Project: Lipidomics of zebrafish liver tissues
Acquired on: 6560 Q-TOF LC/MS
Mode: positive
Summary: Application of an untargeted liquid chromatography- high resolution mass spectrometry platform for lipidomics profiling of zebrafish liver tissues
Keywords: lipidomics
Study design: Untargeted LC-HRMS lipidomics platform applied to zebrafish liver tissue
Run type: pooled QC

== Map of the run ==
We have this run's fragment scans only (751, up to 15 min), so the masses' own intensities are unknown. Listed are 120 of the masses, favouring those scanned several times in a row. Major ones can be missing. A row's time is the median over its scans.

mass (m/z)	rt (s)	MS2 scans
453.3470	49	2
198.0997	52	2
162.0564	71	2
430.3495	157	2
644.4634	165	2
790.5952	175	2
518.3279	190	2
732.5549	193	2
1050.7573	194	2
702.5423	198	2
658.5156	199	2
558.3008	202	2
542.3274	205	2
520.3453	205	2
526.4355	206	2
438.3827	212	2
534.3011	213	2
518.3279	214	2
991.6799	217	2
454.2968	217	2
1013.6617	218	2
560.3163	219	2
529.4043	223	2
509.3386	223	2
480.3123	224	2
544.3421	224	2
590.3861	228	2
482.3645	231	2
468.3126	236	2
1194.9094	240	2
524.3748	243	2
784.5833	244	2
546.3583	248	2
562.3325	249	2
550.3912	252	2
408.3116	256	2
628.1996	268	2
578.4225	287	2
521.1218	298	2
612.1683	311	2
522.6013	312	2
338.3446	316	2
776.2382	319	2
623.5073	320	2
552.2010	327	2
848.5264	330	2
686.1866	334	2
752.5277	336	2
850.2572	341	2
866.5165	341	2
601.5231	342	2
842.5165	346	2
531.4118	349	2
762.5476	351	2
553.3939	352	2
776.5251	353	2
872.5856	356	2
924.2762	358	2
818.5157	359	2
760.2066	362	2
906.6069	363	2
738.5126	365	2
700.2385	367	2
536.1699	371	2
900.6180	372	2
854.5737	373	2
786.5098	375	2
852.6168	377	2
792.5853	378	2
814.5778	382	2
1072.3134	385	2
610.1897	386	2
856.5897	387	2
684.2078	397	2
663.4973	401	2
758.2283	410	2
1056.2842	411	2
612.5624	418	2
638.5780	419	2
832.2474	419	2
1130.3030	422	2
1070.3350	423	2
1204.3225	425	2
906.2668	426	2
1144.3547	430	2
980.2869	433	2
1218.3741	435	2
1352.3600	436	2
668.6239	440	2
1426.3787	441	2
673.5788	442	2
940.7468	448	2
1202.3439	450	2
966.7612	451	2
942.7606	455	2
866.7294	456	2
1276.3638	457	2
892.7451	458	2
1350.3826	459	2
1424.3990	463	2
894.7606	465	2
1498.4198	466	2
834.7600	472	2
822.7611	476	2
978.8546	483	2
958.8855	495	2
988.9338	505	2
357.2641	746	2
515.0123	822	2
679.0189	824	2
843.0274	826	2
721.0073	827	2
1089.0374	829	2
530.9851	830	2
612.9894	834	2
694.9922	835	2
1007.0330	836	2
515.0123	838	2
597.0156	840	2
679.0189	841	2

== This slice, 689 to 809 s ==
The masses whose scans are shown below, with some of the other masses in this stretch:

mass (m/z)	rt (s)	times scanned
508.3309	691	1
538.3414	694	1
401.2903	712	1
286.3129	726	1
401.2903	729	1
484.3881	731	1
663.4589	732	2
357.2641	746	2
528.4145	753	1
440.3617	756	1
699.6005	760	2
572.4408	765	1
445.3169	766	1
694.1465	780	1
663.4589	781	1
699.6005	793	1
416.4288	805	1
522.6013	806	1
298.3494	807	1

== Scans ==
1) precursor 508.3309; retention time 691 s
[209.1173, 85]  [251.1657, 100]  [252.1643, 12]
The ion is C28H46NO7+. Class: Benzene and substituted derivatives.
Fragment ions: 209.1173 C12H17O3+; 251.1657 C18H21N+•

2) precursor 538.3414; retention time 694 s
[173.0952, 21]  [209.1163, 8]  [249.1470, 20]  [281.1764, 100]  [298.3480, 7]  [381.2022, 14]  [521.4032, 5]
The ion is C29H48NO8+.
Fragment ions: 173.0952 C12H13O+; 209.1163 C12H17O3+; 281.1764 C19H23NO+•

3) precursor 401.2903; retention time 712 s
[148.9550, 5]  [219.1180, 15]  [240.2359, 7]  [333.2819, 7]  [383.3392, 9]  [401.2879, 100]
The ion is C20H42NaO6+. Another ion of the same compound would help confirm this.

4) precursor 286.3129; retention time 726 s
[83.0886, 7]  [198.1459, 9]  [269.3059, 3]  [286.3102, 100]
Best ion formula, uncertain: C18H40NO+.

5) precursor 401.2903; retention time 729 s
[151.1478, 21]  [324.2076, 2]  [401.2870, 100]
Likely formula C20H42O6 ([M+Na]+, ion C20H42NaO6+). Another ion of the same compound would help confirm this.
Fragment ions: 151.1478 C11H19+; 401.2870 precursor

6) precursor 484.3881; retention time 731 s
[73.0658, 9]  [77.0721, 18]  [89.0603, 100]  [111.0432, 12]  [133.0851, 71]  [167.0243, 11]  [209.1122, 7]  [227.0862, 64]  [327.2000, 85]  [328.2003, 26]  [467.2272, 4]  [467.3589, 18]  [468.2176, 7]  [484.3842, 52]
[M+NH4]+ of C24H50O8; a weak lead is CCCCCCCCCCOCCOCCOCCOCCOCCOCCOCCO or something close to it. Class: Organooxygen compounds.
Chance of each structure for C24H50O8 [M+NH4]+: CCCCCCCCCCOCCOCCOCCOCCOCCOCCOCCO: 45%; CCCCCC(CCC)COCCOCCOCCOCCOCCOCCOCCO: 6%; CC(C)CCCCCCCOCCOCCOCCOCCOCCOCCOCCO: 3%; none of these: 46%
Fragment ions: 89.0603 C4H9O2+; 111.0432 C6H7O2+; 133.0851 C6H13O3+; 327.2000 C14H31O8+; 484.3842 precursor

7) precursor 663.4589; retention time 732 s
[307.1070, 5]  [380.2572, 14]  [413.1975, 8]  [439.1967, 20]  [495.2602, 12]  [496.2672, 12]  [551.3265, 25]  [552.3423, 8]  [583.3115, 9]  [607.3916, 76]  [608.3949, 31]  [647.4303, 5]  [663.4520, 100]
The ion is C42H64O4P+. A better scan would help confirm this.

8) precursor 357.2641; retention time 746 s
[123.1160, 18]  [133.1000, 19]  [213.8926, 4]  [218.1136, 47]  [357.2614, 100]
The ion is C18H38NaO5+. Another ion of the same compound would help confirm this.

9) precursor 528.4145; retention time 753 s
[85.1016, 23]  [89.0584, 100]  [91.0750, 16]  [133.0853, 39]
Best ion formula, uncertain: C26H58NO9+.

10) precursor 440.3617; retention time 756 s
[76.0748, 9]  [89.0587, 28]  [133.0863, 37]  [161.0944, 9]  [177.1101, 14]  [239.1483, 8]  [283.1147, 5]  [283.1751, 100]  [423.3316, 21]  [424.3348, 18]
[M+NH4]+ of C22H46O7; a weak lead is CCCCCCCCCCOCCOCCOCCOCCOCCOCCO or something close to it.
Chance of each structure for C22H46O7 [M+NH4]+: CCCCCCCCCCOCCOCCOCCOCCOCCOCCO: 42%; CCCCCCCCC(C)OCCOCCOCCOCCOCCOCCO (in silico): 5%; CCCCCC(CCC)COCCOCCOCCOCCOCCOCCO: 5%; none of these: 48%
Fragment ions: 89.0587 C4H9O2+; 133.0863 C6H13O3+; 239.1483 C10H23O6+; 283.1751 C12H27O7+; 423.3316 C22H47O7+ loss of NH3

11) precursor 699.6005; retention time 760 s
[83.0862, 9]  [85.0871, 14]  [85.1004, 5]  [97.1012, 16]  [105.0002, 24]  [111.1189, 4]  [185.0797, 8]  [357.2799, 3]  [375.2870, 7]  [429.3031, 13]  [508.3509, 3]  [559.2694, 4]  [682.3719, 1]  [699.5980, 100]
Likely formula C42H82O5S ([M+H]+, ion C42H83O5S+). A better scan would help confirm this.
Chance of each structure for C42H82O5S [M+H]+: octadecyl 3-(3-octadecoxy-3-oxopropyl)sulfinylpropanoate, CCCCCCCCCCCCCCCCCCOC(=O)CCS(=O)CCC(=O)OCCCCCCCCCCCCCCCCCC: 27%; none of these: 73%
Fragment ions: 83.0862 C6H11+; 85.1004 C6H13+; 97.1012 C7H13+; 105.0002 C3H5O2S+; 185.0797 C9H13O4+; 429.3031 C24H45O4S+; 699.5980 precursor

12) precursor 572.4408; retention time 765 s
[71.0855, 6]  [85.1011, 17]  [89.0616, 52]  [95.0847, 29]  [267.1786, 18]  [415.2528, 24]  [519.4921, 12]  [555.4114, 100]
The ion is C28H62NO10+.

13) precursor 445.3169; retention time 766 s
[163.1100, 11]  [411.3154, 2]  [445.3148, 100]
Likely formula C22H46O7 ([M+Na]+, ion C22H46NaO7+). Another ion of the same compound would help confirm this.

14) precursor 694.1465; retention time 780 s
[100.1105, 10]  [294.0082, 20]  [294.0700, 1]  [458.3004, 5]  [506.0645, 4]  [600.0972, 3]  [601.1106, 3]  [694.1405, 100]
Best ion formula, uncertain: C36H31N3O6P3+.

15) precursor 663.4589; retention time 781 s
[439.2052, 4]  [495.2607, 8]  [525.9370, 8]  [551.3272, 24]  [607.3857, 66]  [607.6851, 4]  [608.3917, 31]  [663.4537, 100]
The ion is C42H64O4P+. A better scan would help confirm this.

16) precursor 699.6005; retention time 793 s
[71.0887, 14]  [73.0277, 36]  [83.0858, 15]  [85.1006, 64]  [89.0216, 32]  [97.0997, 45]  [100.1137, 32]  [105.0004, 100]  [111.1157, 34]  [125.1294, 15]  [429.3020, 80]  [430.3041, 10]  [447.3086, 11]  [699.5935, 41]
Fragments with one fitting formula: 85.1006 C6H13+, 83.0858 C6H11+. Formula: undetermined. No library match.

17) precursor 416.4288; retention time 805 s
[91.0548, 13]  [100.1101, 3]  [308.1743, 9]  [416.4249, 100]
Best ion formula, uncertain: C29H54N+. Class: Benzene and substituted derivatives.
Fragment ions: 91.0548 C7H7+; 416.4249 precursor

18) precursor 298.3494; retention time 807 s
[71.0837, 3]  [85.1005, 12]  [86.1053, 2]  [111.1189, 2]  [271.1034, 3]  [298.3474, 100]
The ion is C20H44N+.
Fragment ions: 85.1005 C6H13+; 298.3474 precursor

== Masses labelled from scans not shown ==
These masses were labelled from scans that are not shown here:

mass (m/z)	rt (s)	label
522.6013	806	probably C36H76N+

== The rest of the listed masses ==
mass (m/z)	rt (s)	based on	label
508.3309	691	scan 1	C28H46NO7+
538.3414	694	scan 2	C29H48NO8+
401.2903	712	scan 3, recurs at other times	probably C20H42NaO6+ (perhaps background, or a peak's tail)
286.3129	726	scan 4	tentatively C18H40NO+
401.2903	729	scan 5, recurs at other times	probably C20H42O6 [M+Na]+ (perhaps background, or a peak's tail)
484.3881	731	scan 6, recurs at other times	tentatively CCCCCCCCCCOCCOCCOCCOCCOCCOCCOCCO or an isomer, C24H50O8 [M+NH4]+, usually a lab contaminant (perhaps background, or a peak's tail)
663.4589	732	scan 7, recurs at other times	probably C42H64O4P+ (perhaps background, or a peak's tail)
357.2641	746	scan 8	probably C18H38NaO5+
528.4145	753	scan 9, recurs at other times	tentatively C26H58NO9+ (perhaps background, or a peak's tail)
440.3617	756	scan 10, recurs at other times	tentatively CCCCCCCCCCOCCOCCOCCOCCOCCOCCO or an isomer, C22H46O7 [M+NH4]+, usually a lab contaminant (perhaps background, or a peak's tail)
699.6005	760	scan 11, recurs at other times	probably C42H82O5S [M+H]+ (perhaps background, or a peak's tail)
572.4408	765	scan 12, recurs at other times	probably C28H62NO10+ (perhaps background, or a peak's tail)
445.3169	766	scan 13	probably C22H46O7 [M+Na]+
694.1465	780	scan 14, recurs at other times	tentatively C36H31N3O6P3+ (perhaps background, or a peak's tail)
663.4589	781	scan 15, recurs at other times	probably C42H64O4P+ (perhaps background, or a peak's tail)
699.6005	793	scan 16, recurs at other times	unassigned (perhaps background, or a peak's tail)
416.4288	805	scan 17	tentatively C29H54N+
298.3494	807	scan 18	C20H44N+